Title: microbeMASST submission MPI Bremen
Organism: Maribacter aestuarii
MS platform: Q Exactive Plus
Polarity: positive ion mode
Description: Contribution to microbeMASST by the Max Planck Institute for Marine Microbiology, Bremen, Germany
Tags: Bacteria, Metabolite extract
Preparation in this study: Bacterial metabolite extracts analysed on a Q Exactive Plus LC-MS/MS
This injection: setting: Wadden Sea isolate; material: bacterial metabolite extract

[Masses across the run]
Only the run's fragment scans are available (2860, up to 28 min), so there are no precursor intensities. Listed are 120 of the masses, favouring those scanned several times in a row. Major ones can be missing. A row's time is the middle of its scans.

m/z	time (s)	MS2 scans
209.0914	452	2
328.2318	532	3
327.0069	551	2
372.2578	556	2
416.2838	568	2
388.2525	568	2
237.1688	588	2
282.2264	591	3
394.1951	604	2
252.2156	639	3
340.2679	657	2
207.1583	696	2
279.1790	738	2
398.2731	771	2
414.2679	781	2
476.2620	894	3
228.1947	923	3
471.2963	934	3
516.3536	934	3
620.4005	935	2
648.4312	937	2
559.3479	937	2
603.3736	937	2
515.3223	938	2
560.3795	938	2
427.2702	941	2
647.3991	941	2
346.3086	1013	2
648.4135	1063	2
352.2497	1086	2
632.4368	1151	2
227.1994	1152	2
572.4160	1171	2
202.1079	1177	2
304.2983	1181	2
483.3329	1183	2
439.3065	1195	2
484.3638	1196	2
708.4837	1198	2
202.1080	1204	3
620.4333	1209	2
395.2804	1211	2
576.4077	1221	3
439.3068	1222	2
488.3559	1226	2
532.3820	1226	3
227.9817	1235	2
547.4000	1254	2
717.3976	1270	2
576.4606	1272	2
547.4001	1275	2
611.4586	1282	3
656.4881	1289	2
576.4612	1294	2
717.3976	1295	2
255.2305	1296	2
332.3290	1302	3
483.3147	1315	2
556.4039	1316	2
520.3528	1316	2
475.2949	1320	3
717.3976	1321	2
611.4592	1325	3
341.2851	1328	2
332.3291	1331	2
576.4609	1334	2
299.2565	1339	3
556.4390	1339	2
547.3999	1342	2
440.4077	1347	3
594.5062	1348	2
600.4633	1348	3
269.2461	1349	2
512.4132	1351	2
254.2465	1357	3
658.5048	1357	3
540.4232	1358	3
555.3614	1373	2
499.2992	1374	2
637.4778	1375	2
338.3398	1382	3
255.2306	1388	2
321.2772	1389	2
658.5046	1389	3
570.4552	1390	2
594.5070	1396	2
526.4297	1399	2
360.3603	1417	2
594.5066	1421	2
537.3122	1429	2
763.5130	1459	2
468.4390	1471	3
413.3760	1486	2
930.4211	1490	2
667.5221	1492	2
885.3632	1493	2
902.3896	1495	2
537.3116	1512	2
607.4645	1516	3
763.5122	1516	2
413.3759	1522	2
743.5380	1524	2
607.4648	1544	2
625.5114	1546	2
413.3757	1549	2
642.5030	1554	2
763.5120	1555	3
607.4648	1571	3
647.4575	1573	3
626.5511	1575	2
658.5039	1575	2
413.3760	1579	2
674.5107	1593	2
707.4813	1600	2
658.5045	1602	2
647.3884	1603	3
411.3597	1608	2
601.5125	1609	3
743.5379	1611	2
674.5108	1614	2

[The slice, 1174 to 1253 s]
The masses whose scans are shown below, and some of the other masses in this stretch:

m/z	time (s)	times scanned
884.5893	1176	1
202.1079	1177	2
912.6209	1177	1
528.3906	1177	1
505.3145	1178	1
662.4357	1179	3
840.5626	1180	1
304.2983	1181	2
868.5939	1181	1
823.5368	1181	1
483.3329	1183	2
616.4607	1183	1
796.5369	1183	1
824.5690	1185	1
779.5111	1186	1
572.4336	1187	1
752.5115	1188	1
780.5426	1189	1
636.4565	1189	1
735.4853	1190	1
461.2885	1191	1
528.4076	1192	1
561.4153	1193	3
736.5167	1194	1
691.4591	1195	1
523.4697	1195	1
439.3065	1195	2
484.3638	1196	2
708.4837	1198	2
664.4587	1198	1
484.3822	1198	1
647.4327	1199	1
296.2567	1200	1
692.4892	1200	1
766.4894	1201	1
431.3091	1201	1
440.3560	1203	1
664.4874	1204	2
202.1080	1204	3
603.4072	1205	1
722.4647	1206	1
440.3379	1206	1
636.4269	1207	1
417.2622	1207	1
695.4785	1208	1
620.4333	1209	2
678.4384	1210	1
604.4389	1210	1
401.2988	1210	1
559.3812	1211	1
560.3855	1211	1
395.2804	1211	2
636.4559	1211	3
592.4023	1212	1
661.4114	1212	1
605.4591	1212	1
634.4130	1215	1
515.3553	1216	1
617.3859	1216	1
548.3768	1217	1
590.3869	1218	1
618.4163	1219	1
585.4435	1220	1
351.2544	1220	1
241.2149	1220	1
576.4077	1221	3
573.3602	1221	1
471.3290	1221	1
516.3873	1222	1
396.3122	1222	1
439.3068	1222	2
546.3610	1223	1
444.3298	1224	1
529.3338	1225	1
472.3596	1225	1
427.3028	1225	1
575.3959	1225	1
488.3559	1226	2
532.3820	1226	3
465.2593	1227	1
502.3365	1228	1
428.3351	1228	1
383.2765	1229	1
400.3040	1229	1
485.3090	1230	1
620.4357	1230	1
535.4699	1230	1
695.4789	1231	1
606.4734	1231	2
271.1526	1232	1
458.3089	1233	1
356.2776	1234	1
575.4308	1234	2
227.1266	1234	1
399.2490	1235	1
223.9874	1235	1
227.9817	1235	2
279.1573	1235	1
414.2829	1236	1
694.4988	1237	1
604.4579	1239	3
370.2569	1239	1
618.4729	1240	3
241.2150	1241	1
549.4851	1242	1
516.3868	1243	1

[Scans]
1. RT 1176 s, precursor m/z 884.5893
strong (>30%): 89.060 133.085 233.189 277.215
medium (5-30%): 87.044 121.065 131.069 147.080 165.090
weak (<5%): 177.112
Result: Assigned product ions: 277.215 C18H29O2+, 233.189 C16H25O+, 133.085 C6H13O3+, 89.060 C4H9O2+. Tentatively CC(C)(C)CC(C)(C)c1ccc(OCCOCCOCCOCCOCCOCCOCCOCCOCCOCCOCCOCCOCCOCCOCCO)cc1 (C44H82O16, [M+NH4]+). Confidence 0.55.
Chance of each structure for C44H82O16 [M+NH4]+:
CC(C)(C)CC(C)(C)c1ccc(OCCOCCOCCOCCOCCOCCOCCOCCOCCOCCOCCOCCOCCOCCOCCO)cc1, p=55%
not listed, p=45%

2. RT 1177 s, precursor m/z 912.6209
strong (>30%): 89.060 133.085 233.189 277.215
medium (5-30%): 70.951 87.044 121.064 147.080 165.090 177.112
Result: Assigned ions: 277.215 C18H29O2+, 233.189 C16H25O+, 133.085 C6H13O3+, 89.060 C4H9O2+. C46H90NO16+; most likely C46H86O16 as [M+NH4]+. No structure assigned. Confidence 0.83.
Chance of each structure for C46H86O16 [M+NH4]+:
CCCCCCCCCCc1ccc(OCCOCCOCCOCCOCCOCCOCCOCCOCCOCCOCCOCCOCCOCCOCCO)cc1 (in silico), p=7%
CCOCCOCCOCCOCCOCCOCCOCCOCCOCCOCCOCCOCCOCCOCCOCCOc1ccc(C(C)(C)CC(C)(C)C)cc1 (in silico), p=6%
CCCCCCCCc1ccc(OCCOCCOCCOCCOCCOCCOCCOCCOCCOCCOCCOCCOCCOCCOCCOCC)cc1 (in silico), p=4%
not listed, p=83%

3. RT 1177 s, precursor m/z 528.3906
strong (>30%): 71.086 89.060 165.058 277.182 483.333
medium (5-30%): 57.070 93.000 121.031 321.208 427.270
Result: Low-mass fragments fit 89.060 C4H9O2+. Possible markers: 89.060 (polyethylene glycol unit).

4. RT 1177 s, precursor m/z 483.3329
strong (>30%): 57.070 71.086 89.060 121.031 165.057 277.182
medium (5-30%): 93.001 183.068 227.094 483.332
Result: Ion formula probably C24H51O7S+. This ion alone may not settle the call. Confidence 0.66.

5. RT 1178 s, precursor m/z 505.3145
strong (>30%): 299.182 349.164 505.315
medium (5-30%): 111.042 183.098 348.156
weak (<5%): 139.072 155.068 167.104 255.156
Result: Fragment formulas: 299.182 C14H28NaO5+, 183.098 C8H16NaO3+, 111.042 C4H8NaO2+. Ion formula probably C24H50NaO7S+. Confidence 0.57.

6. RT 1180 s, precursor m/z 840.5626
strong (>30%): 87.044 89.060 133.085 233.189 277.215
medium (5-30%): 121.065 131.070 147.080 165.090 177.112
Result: Fragments: 133.085 C6H13O3+, 89.060 C4H9O2+. C42H82NO15+; most likely C42H78O15 as [M+NH4]+. No structure assigned. Confidence 0.73.

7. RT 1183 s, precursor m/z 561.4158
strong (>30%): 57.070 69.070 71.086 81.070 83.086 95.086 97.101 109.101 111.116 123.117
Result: Ion formula probably C31H61O6S+. This ion alone may not settle the call. Confidence 0.77.

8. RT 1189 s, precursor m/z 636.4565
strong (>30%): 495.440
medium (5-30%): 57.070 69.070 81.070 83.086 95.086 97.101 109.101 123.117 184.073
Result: The ion is C33H67NO8P+. Confidence 1.00. Class: Glycerophospholipids.

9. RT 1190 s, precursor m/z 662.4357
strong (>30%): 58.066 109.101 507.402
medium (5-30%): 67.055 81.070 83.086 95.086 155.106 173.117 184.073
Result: Assigned ions: 507.402 C31H55O5+, 109.101 C8H13+. C34H65NO9P+; most likely C34H64NO9P as [M+H]+. No structure assigned. Confidence 0.93. Class: Glycerophospholipids.

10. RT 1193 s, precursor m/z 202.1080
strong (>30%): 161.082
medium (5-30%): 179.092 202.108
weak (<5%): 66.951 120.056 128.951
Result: The ion is C10H12N5+. Confidence 0.99.

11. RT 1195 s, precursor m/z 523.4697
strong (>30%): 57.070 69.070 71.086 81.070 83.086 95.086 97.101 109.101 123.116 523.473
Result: Fragment formulas: 109.101 C8H13+, 97.101 C7H13+, 95.086 C7H11+, 83.086 C6H11+, 81.070 C6H9+, 57.070 C4H9+. The ion is C33H63O4+. Confidence 1.00. Class: Glycerolipids.

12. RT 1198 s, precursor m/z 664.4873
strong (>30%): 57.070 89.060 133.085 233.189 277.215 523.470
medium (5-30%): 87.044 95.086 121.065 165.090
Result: Fragments: 523.470 C33H63O4+, 57.070 C4H9+. Fragments are those of a phosphatidylethanolamine. Mass fits PE 30:0, C35H70NO8P, as [M+H]+. Only the total of carbons and double bonds is known.

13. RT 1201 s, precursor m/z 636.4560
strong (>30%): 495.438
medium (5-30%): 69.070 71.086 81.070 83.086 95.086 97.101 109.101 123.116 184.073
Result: Precursor loses C2H8NO4P to 495.438. Peaks explained: 109.101 C8H13+, 97.101 C7H13+. The ion is C33H67NO8P+. Confidence 1.00. Class: Glycerophospholipids.

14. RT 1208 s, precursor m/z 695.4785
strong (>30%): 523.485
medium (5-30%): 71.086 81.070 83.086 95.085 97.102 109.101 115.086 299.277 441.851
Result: Low-mass fragments fit 109.101 C8H13+, 97.102 C7H13+, 95.085 C7H11+, 83.086 C6H11+, 81.070 C6H9+.

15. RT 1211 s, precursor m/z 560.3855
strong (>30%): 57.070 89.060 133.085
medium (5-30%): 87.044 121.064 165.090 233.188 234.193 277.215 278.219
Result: Tentatively Anapoe-X-114, CC(C)(C)CC(C)(C)c1ccc(OCCOCCOCCOCCOCCOCCOCCOCCO)cc1 (C30H54O9, [M+H]+). What was isolated is the M+1 isotope of that ion. Confidence 0.58.

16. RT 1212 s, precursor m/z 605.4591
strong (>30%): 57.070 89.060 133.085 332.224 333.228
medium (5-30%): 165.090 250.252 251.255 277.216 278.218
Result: Fragments: 333.228 C17H33O6+, 277.216 C18H29O2+, 165.090 C10H13O2+, 57.070 C4H9+. Ion formula probably C33H65O9+. Confidence 0.83.

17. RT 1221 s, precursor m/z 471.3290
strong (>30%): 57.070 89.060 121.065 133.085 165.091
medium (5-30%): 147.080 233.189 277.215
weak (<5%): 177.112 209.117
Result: Fragments: 165.091 C10H13O2+, 121.065 C8H9O+, 57.070 C4H9+. [M+H]+ of C26H46O7, probably CC(C)(C)CC(C)(C)c1ccc(OCCOCCOCCOCCOCCOCCO)cc1. Confidence 0.77. Class: Benzene and substituted derivatives.
Chance of each structure for C26H46O7 [M+H]+:
CC(C)(C)CC(C)(C)c1ccc(OCCOCCOCCOCCOCCOCCO)cc1, p=77%
not listed, p=23%

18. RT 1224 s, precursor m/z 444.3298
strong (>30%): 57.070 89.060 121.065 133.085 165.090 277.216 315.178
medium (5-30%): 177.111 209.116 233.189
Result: Fragment formulas: 165.090 C10H13O2+, 121.065 C8H9O+. [M+NH4]+ of C24H42O6, probably CC(C)(C)CC(C)(C)c1ccc(OCCOCCOCCOCCOCCO)cc1. Confidence 0.76. Class: Benzene and substituted derivatives.
Chance of each structure for C24H42O6 [M+NH4]+:
CC(C)(C)CC(C)(C)c1ccc(OCCOCCOCCOCCOCCO)cc1, p=76%
not listed, p=24%

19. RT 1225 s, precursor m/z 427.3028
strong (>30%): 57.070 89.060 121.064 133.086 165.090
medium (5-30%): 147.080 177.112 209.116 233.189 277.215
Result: Comes out with scan 18, and the two masses fit one molecule, C24H42O6, as [M+NH4]+ there and [M+H]+ here. Fragments: 121.064 C8H9O+, 57.070 C4H9+. Tentatively CC(C)(C)CC(C)(C)c1ccc(OCCOCCOCCOCCOCCO)cc1 (C24H42O6, [M+H]+). Confidence 0.68. Class: Benzene and substituted derivatives.
Chance of each structure for C24H42O6 [M+H]+:
CC(C)(C)CC(C)(C)c1ccc(OCCOCCOCCOCCOCCO)cc1, p=68%
not listed, p=32%

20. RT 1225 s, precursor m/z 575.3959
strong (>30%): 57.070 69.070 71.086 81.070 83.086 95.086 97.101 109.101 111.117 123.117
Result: Ion formula probably C30H56NO9+. What was isolated is the M+1 isotope of that ion. Confidence 0.51.

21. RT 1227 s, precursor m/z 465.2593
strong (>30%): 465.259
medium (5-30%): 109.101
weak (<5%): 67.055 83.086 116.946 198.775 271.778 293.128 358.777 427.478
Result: Appears at about the same time as scan 18, and together they fit one molecule, C24H42O6, as [M+NH4]+ there and [M+K]+ here. So this ion is probably C24H42KO6+.

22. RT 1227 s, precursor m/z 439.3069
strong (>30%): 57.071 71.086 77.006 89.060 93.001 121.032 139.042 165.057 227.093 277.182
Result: Low-mass fragments fit 89.060 C4H9O2+, 71.086 C5H11+. Possible markers: 89.060 (polyethylene glycol unit).

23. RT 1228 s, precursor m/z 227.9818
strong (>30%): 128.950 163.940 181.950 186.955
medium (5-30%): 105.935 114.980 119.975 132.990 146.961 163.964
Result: Reads as inorganic or metal-containing ion. Confidence 0.80.

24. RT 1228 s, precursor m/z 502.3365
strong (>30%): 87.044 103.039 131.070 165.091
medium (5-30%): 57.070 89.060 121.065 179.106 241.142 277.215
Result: Assigned ions: 165.091 C10H13O2+, 131.070 C6H11O3+, 103.039 C4H7O3+, 87.044 C4H7O2+. Tentatively CC(C)(C)CC(C)(C)c1ccc(OCCOCCOCCOCCOCCOCC(=O)O)cc1 (C26H44O8, [M+NH4]+). Confidence 0.57.
Chance of each structure for C26H44O8 [M+NH4]+:
CC(C)(C)CC(C)(C)c1ccc(OCCOCCOCCOCCOCCOCC(=O)O)cc1, p=57%
CCCCCCCCc1ccc(OCCOCCOCCOCCOCCOCC(=O)O)cc1, p=12%
CCCCCC(C)(C)c1ccc(OCCOCCOCCOCCOCCOCC(=O)O)cc1, p=3%
not listed, p=28%

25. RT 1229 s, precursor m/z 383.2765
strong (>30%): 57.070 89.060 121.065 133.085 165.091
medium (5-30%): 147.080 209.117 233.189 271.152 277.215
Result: Peaks explained: 121.065 C8H9O+, 57.070 C4H9+. [M+H]+ of C22H38O5, probably Triton X-45(n=4), CC(C)(C)CC(C)(C)c1ccc(OCCOCCOCCOCCO)cc1. Confidence 0.77. Class: Benzene and substituted derivatives.
Chance of each structure for C22H38O5 [M+H]+:
Triton X-45(n=4), CC(C)(C)CC(C)(C)c1ccc(OCCOCCOCCOCCO)cc1, p=77%
not listed, p=23%

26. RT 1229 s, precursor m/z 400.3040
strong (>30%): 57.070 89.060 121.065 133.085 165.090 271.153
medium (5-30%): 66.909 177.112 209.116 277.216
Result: Elutes with scan 25, and together they fit one molecule, C22H38O5, as [M+H]+ there and [M+NH4]+ here. Peaks explained: 271.153 C14H23O5+, 209.116 C12H17O3+, 165.090 C10H13O2+, 121.065 C8H9O+, 57.070 C4H9+. [M+NH4]+ of C22H38O5, probably Triton X-45(n=4), CC(C)(C)CC(C)(C)c1ccc(OCCOCCOCCOCCO)cc1. Confidence 0.79. Class: Benzene and substituted derivatives.
Chance of each structure for C22H38O5 [M+NH4]+:
Triton X-45(n=4), CC(C)(C)CC(C)(C)c1ccc(OCCOCCOCCOCCO)cc1, p=79%
not listed, p=21%

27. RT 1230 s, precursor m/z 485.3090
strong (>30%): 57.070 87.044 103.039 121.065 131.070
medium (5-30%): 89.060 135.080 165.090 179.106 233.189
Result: Comes out with scan 24, and together they fit one molecule, C26H44O8, as [M+NH4]+ there and [M+H]+ here. From this scan alone: Fragment formulas: 121.065 C8H9O+, 103.039 C4H7O3+, 87.044 C4H7O2+, 57.070 C4H9+. Tentatively CCCCCCCCc1ccc(OCCOCCOCCOCCOCCOCC(=O)O)cc1 or a related isomer (C26H44O8, [M+H]+). Confidence 0.51.

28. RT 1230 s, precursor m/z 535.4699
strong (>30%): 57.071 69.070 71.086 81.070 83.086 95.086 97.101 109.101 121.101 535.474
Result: Peaks explained: 97.101 C7H13+, 95.086 C7H11+, 83.086 C6H11+, 81.070 C6H9+, 69.070 C5H9+, 57.071 C4H9+. C34H63O4+; most likely C34H64O5 as [M+H-H2O]+. No structure assigned. Confidence 0.81. Class: Glycerolipids.

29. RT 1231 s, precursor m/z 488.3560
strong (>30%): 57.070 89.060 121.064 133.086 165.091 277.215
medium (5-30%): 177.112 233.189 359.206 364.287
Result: Comes out with scan 17, and together they fit one molecule, C26H46O7, as [M+H]+ there and [M+NH4]+ here. Fragment formulas: 233.189 C16H25O+, 165.091 C10H13O2+, 121.064 C8H9O+, 57.070 C4H9+. [M+NH4]+ of C26H46O7, probably CC(C)(C)CC(C)(C)c1ccc(OCCOCCOCCOCCOCCOCCO)cc1. Confidence 0.76. Class: Benzene and substituted derivatives.
Chance of each structure for C26H46O7 [M+NH4]+:
CC(C)(C)CC(C)(C)c1ccc(OCCOCCOCCOCCOCCOCCO)cc1, p=76%
not listed, p=24%

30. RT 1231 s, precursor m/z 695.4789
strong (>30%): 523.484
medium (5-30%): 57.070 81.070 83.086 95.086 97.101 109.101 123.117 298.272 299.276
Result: Low-mass fragments fit 109.101 C8H13+, 95.086 C7H11+, 83.086 C6H11+, 81.070 C6H9+, 57.070 C4H9+.

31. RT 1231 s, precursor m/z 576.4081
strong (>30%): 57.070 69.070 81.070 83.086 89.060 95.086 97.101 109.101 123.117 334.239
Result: Ion formula probably C30H58NO9+. This scan alone may not settle the call. Confidence 0.73.

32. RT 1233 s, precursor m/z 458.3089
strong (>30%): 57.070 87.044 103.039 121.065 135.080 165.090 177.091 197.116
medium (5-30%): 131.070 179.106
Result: Fragments: 197.116 C11H17O3+, 165.090 C10H13O2+, 121.065 C8H9O+, 103.039 C4H7O3+, 87.044 C4H7O2+, 57.070 C4H9+. C24H44NO7+; most likely C24H40O7 as [M+NH4]+. No structure assigned. Confidence 0.81.
Chance of each structure for C24H40O7 [M+NH4]+:
CC(C)(C)CC(C)(C)c1ccc(OCCOCCOCCOCCOCC(=O)O)cc1 (in silico), p=12%
CCCCCC(C)(C)c1ccc(OCCOCCOCCOCCOCC(=O)O)cc1, p=10%
not listed, p=78%

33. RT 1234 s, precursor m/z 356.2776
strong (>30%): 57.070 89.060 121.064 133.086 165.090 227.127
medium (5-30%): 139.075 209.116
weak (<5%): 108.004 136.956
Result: Assigned ions: 227.127 C12H19O4+, 165.090 C10H13O2+, 121.064 C8H9O+, 57.070 C4H9+. [M+NH4]+ of C20H34O4, probably CC(C)(C)CC(C)(C)c1ccc(OCCOCCOCCO)cc1. Confidence 0.72. Class: Benzene and substituted derivatives.
Chance of each structure for C20H34O4 [M+NH4]+:
CC(C)(C)CC(C)(C)c1ccc(OCCOCCOCCO)cc1, p=72%
not listed, p=28%

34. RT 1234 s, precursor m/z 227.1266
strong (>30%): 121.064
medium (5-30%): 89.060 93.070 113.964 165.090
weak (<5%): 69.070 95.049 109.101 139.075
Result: Peaks explained: 165.090 C10H13O2+, 121.064 C8H9O+, 95.049 C6H7O+, 93.070 C7H9+, 89.060 C4H9O2+. C12H19O4+; most likely C12H18O4 as [M+H]+. No structure assigned. Confidence 0.81.
Chance of each structure for C12H18O4 [M+H]+:
2-[2-(2-phenoxyethoxy)ethoxy]ethanol, OCCOCCOCCOc1ccccc1, p=47%
not listed, p=53%

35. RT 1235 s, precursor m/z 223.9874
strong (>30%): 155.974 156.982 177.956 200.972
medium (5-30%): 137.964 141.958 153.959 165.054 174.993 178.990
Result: Reads as inorganic or metal-containing ion. Confidence 0.80.

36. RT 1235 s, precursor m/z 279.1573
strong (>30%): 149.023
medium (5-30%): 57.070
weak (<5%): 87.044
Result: Assigned product ions: 149.023 C8H5O3+, 57.070 C4H9+. Tentatively Diisobutyl phthalate, CC(C)COC(=O)c1ccccc1C(=O)OCC(C)C or a related isomer (C16H22O4, [M+H]+). Confidence 0.52. Class: Benzene and substituted derivatives.

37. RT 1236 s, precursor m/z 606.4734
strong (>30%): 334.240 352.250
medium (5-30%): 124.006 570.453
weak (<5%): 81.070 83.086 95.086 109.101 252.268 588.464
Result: Fragment formulas: 352.250 C17H38NO4S+, 334.240 C17H36NO3S+, 124.006 C2H6NO3S+. C33H68NO6S+; most likely C33H67NO6S as [M+H]+. No structure assigned. Confidence 0.86. Class: Fatty Acyls.
Chance of each structure for C33H67NO6S [M+H]+:
CC(C)CCCCCCCCCCCC(O)C(=O)NC(CS(=O)(=O)O)C(O)CCCCCCCCCCCC(C)C (in silico), p=7%
CCCCCCCCCCCCCCC(O)C(=O)NC(CS(=O)(=O)O)C(O)CCCCCCCCCCCCCC, p=4%
not listed, p=89%

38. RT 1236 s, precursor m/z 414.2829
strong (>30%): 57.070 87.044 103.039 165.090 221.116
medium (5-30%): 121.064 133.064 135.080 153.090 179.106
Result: Peaks explained: 103.039 C4H7O3+, 87.044 C4H7O2+. C22H40NO6+; most likely C22H36O6 as [M+NH4]+. No structure assigned. Confidence 0.85.
Chance of each structure for C22H36O6 [M+NH4]+:
CC(C)(C)CC(C)(C)c1ccc(OCCOCCOCCOCC(=O)O)cc1 (in silico), p=11%
2-[2-[2-[2-(4-octylphenoxy)ethoxy]ethoxy]ethoxy]acetic acid, CCCCCCCCc1ccc(OCCOCCOCCOCC(=O)O)cc1, p=8%
CCCCCC(C)(C)c1ccc(OCCOCCOCCOCC(=O)O)cc1, p=5%
not listed, p=76%

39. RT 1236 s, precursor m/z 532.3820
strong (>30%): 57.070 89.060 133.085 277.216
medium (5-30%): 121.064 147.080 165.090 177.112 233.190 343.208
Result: Fragments: 277.216 C18H29O2+, 233.190 C16H25O+, 165.090 C10H13O2+, 57.070 C4H9+. [M+NH4]+ of C28H50O8, probably CC(C)(C)CC(C)(C)c1ccc(OCCOCCOCCOCCOCCOCCOCCO)cc1. Confidence 0.78. Class: Benzene and substituted derivatives.
Chance of each structure for C28H50O8 [M+NH4]+:
CC(C)(C)CC(C)(C)c1ccc(OCCOCCOCCOCCOCCOCCOCCO)cc1, p=78%
not listed, p=22%

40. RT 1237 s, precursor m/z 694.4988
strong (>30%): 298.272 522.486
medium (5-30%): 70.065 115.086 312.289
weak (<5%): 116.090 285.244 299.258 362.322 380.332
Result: Low-mass fragments fit 115.086 C5H11N2O+, 70.065 C4H8N+.

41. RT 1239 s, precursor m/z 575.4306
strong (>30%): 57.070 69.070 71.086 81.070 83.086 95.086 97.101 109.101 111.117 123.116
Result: Ion formula probably C32H63O6S+. This ion alone may not settle the call. Confidence 0.77.

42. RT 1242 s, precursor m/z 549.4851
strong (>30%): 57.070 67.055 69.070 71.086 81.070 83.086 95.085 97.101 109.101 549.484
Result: Fragment formulas: 97.101 C7H13+, 95.085 C7H11+, 83.086 C6H11+, 81.070 C6H9+, 69.070 C5H9+, 57.070 C4H9+. C35H65O4+; most likely C35H66O5 as [M+H-H2O]+. No structure assigned. Confidence 0.88. Class: Glycerolipids.

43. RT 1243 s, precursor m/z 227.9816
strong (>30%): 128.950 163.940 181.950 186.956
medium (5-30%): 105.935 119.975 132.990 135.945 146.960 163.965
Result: Reads as inorganic or metal-containing ion. Confidence 0.80.

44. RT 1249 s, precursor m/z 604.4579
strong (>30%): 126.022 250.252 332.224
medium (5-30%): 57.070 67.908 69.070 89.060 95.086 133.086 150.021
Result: Fragment formulas: 332.224 C17H34NO3S+, 250.252 C17H32N+, 126.022 C2H8NO3S+, 69.070 C5H9+. C33H66NO6S+; most likely C33H65NO6S as [M+H]+. No structure assigned. Confidence 0.72.
Chance of each structure for C33H65NO6S [M+H]+:
CC(C)CCCCCCCCCC=CC(O)C(CS(=O)(=O)O)NC(=O)C(O)CCCCCCCCCCCC(C)C (in silico), p=16%
not listed, p=84%

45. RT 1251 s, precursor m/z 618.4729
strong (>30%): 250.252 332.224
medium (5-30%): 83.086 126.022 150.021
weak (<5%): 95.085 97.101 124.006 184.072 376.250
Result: Fragment formulas: 250.252 C17H32N+, 150.021 C4H8NO3S+, 126.022 C2H8NO3S+, 83.086 C6H11+. The ion is C34H68NO6S+.

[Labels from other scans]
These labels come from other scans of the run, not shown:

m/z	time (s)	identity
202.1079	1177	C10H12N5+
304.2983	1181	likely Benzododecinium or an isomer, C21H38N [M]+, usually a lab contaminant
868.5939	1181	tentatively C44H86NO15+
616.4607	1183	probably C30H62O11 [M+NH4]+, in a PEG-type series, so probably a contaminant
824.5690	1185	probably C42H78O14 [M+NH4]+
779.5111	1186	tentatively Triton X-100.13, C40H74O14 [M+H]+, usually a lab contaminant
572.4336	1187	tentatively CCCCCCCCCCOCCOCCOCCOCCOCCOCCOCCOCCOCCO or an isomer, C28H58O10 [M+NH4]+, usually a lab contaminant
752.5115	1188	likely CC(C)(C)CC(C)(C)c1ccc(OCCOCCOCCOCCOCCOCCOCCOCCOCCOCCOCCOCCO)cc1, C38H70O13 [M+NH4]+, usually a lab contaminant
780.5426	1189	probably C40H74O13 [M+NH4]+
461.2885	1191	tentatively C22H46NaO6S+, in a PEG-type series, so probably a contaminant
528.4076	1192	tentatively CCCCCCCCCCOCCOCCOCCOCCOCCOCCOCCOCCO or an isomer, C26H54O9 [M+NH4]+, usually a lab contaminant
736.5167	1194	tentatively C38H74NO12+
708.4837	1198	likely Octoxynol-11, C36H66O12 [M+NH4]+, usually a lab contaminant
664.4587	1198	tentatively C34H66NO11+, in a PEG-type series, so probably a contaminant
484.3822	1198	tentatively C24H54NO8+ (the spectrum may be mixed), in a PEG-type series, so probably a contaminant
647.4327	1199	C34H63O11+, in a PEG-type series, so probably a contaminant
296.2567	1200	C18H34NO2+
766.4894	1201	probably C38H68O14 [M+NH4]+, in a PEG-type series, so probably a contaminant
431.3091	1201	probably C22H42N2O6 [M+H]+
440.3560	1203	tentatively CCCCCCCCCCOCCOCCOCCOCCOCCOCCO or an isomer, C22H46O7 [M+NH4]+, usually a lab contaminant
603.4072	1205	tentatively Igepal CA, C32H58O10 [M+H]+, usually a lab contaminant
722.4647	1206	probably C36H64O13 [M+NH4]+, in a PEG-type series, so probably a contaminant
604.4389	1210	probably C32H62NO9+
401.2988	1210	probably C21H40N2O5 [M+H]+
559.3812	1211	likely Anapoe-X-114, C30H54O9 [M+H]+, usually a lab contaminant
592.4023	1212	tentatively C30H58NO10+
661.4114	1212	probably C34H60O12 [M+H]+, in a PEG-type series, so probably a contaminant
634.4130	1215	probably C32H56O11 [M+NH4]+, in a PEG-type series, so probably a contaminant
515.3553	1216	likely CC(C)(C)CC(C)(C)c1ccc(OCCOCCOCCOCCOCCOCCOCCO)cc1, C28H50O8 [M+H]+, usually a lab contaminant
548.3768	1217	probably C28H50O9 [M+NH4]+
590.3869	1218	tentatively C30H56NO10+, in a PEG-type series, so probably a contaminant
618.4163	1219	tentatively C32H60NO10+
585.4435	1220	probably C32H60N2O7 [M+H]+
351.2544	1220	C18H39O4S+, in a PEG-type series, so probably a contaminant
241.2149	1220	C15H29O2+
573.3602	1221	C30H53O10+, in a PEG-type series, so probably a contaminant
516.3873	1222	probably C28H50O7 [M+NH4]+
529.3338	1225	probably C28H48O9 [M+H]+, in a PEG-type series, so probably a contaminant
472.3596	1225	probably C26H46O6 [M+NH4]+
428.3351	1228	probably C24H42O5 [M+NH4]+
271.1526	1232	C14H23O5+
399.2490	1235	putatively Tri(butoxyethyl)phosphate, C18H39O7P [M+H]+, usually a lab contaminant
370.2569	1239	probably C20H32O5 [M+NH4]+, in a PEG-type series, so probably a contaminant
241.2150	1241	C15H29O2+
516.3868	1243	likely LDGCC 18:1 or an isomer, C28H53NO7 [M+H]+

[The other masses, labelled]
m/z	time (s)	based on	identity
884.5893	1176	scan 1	tentatively CC(C)(C)CC(C)(C)c1ccc(OCCOCCOCCOCCOCCOCCOCCOCCOCCOCCOCCOCCOCCOCCOCCO)cc1, C44H82O16 [M+NH4]+, usually a lab contaminant
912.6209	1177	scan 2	probably C46H86O16 [M+NH4]+
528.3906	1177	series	probably a PEG-type polymer or detergent, one of a series with steps of C2H4O
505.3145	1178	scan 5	tentatively C24H50NaO7S+, in a PEG-type series, so probably a contaminant
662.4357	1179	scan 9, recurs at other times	probably C34H64NO9P [M+H]+ (perhaps background, or a peak's tail)
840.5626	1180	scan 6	probably C42H78O15 [M+NH4]+, in a PEG-type series, so probably a contaminant
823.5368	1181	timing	probably [M+H]+ of the molecule that gives 840.5626 (C42H78O15), in a PEG-type series, so probably a contaminant
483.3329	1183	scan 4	tentatively C24H51O7S+, in a PEG-type series, so probably a contaminant
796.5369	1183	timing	probably [M+NH4]+ of the molecule that gives 779.5111 (tentatively Triton X-100.13), usually a lab contaminant
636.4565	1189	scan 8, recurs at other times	C33H67NO8P+ (perhaps background, or a peak's tail)
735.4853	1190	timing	probably [M+H]+ of the molecule that gives 752.5115 (C38H70O13), usually a lab contaminant
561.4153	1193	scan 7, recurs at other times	tentatively C31H61O6S+ (perhaps background, or a peak's tail)
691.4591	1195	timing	probably [M+H]+ of the molecule that gives 708.4837 (likely Octoxynol-11), usually a lab contaminant
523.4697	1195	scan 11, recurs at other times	C33H63O4+ (perhaps background, or a peak's tail)
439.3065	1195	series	probably a PEG-type polymer or detergent, one of a series with steps of C2H4O
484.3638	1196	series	probably a PEG-type polymer or detergent, one of a series with steps of C2H4O
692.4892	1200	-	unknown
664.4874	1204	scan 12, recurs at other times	PE 30:0, C35H70NO8P [M+H]+ (perhaps background, or a peak's tail)
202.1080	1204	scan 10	C10H12N5+
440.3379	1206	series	probably a PEG-type polymer or detergent, one of a series with steps of C2H4O
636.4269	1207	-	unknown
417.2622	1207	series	probably a PEG-type polymer or detergent, one of a series with steps of C2H4O
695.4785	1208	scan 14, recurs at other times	unknown (perhaps background, or a peak's tail)
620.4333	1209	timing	probably [M+NH4]+ of the molecule that gives 603.4072 (tentatively Igepal CA), usually a lab contaminant
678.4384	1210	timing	probably [M+NH4]+ of the molecule that gives 661.4114 (C34H60O12), in a PEG-type series, so probably a contaminant
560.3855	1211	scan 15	perhaps an isotope peak of C30H55O9+
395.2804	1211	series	probably a PEG-type polymer or detergent, one of a series with steps of C2H4O
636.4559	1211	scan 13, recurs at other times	C33H67NO8P+ (perhaps background, or a peak's tail)
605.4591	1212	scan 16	tentatively C33H65O9+
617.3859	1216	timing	probably [M+H]+ of the molecule that gives 634.4130 (C32H56O11), in a PEG-type series, so probably a contaminant
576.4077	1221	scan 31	tentatively C30H58NO9+, in a PEG-type series, so probably a contaminant
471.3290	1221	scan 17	likely CC(C)(C)CC(C)(C)c1ccc(OCCOCCOCCOCCOCCOCCO)cc1, C26H46O7 [M+H]+, usually a lab contaminant
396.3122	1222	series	probably a PEG-type polymer or detergent, one of a series with steps of C2H4O
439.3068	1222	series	probably a PEG-type polymer or detergent, one of a series with steps of C2H4O
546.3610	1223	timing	probably [M+NH4]+ of the molecule that gives 529.3338 (C28H48O9), in a PEG-type series, so probably a contaminant
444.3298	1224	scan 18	likely CC(C)(C)CC(C)(C)c1ccc(OCCOCCOCCOCCOCCO)cc1, C24H42O6 [M+NH4]+, usually a lab contaminant
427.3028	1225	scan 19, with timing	probably [M+H]+ of the molecule that gives 444.3298 (likely CC(C)(C)CC(C)(C)c1ccc(OCCOCCOCCOCCOCCO)cc1), usually a lab contaminant
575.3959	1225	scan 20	perhaps an isotope peak of C30H56NO9+
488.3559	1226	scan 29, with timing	probably [M+NH4]+ of the molecule that gives 471.3290 (C26H46O7), usually a lab contaminant
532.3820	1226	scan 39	likely CC(C)(C)CC(C)(C)c1ccc(OCCOCCOCCOCCOCCOCCOCCO)cc1, C28H50O8 [M+NH4]+, usually a lab contaminant
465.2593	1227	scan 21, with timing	probably [M+K]+ of the molecule that gives 444.3298 (likely CC(C)(C)CC(C)(C)c1ccc(OCCOCCOCCOCCOCCO)cc1), usually a lab contaminant
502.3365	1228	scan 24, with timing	tentatively CC(C)(C)CC(C)(C)c1ccc(OCCOCCOCCOCCOCCOCC(=O)O)cc1, C26H44O8 [M+NH4]+, usually a lab contaminant, though it may just be [M+NH4]+ of the molecule that gives 485.3090 (tentatively CCCCCCCCc1ccc(OCCOCCOCCOCCOCCOCC(=O)O)cc1 or an isomer), usually a lab contaminant
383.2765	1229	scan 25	likely Triton X-45(n=4), C22H38O5 [M+H]+, usually a lab contaminant
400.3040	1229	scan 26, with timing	probably [M+NH4]+ of the molecule that gives 383.2765 (likely Triton X-45(n=4)), usually a lab contaminant
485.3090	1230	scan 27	tentatively CCCCCCCCc1ccc(OCCOCCOCCOCCOCCOCC(=O)O)cc1 or an isomer, C26H44O8 [M+H]+, usually a lab contaminant
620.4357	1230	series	probably a PEG-type polymer or detergent, one of a series with steps of C2H4O
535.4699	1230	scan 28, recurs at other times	probably C34H64O5 [M+H-H2O]+ (perhaps background, or a peak's tail)
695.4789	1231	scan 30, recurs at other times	unknown (perhaps background, or a peak's tail)
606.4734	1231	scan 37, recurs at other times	probably C33H67NO6S [M+H]+ (perhaps background, or a peak's tail)
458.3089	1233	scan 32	probably C24H40O7 [M+NH4]+, in a PEG-type series, so probably a contaminant
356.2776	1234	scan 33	likely CC(C)(C)CC(C)(C)c1ccc(OCCOCCOCCO)cc1, C20H34O4 [M+NH4]+, usually a lab contaminant
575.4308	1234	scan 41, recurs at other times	tentatively C32H63O6S+ (perhaps background, or a peak's tail)
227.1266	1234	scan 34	probably C12H18O4 [M+H]+
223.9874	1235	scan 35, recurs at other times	probably an inorganic or metal-containing ion (perhaps background, or a peak's tail)
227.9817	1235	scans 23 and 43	probably an inorganic or metal-containing ion
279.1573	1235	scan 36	tentatively Diisobutyl phthalate or an isomer, C16H22O4 [M+H]+, usually a lab contaminant
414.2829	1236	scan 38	probably C22H36O6 [M+NH4]+, in a PEG-type series, so probably a contaminant
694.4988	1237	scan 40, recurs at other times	unknown (perhaps background, or a peak's tail)
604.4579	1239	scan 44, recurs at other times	probably C33H65NO6S [M+H]+ (perhaps background, or a peak's tail)
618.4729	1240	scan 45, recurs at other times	probably C34H68NO6S+ (perhaps background, or a peak's tail)
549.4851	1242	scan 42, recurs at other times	probably C35H66O5 [M+H-H2O]+ (perhaps background, or a peak's tail)

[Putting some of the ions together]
- At 1180 s, 2 masses probably come from one molecule, C42H78O15, in a PEG-type series, so probably a contaminant: 840.5626 [M+NH4]+ and 823.5368 [M+H]+.
- At 1186 s, 2 masses probably come from one molecule, tentatively Triton X-100.13 (C40H74O14), usually a lab contaminant: 779.5111 [M+H]+ and 796.5369 [M+NH4]+.
- At 1188 s, 2 masses probably come from one molecule, likely CC(C)(C)CC(C)(C)c1ccc(OCCOCCOCCOCCOCCOCCOCCOCCOCCOCCOCCOCCO)cc1 (C38H70O13), usually a lab contaminant: 752.5115 [M+NH4]+ and 735.4853 [M+H]+.
- At 1198 s, 2 masses probably come from one molecule, likely Octoxynol-11 (C36H66O12), usually a lab contaminant: 708.4837 [M+NH4]+ and 691.4591 [M+H]+.
- At 1205 s, 2 masses probably come from one molecule, tentatively Igepal CA (C32H58O10), usually a lab contaminant: 603.4072 [M+H]+ and 620.4333 [M+NH4]+.
- At 1212 s, 2 masses probably come from one molecule, C34H60O12, in a PEG-type series, so probably a contaminant: 661.4114 [M+H]+ and 678.4384 [M+NH4]+.
- At 1215 s, 2 masses probably come from one molecule, C32H56O11, in a PEG-type series, so probably a contaminant: 634.4130 [M+NH4]+ and 617.3859 [M+H]+.
- At 1221 s, 2 masses probably come from one molecule, likely CC(C)(C)CC(C)(C)c1ccc(OCCOCCOCCOCCOCCOCCO)cc1 (C26H46O7), usually a lab contaminant: 471.3290 [M+H]+ and 488.3559 [M+NH4]+.
- At 1224 s, 3 masses probably come from one molecule, likely CC(C)(C)CC(C)(C)c1ccc(OCCOCCOCCOCCOCCO)cc1 (C24H42O6), usually a lab contaminant: 444.3298 [M+NH4]+, 427.3028 [M+H]+ and 465.2593 [M+K]+.
- At 1225 s, 2 masses probably come from one molecule, C28H48O9, in a PEG-type series, so probably a contaminant: 529.3338 [M+H]+ and 546.3610 [M+NH4]+.
- At 1229 s, 2 masses probably come from one molecule, likely Triton X-45(n=4) (C22H38O5), usually a lab contaminant: 383.2765 [M+H]+ and 400.3040 [M+NH4]+.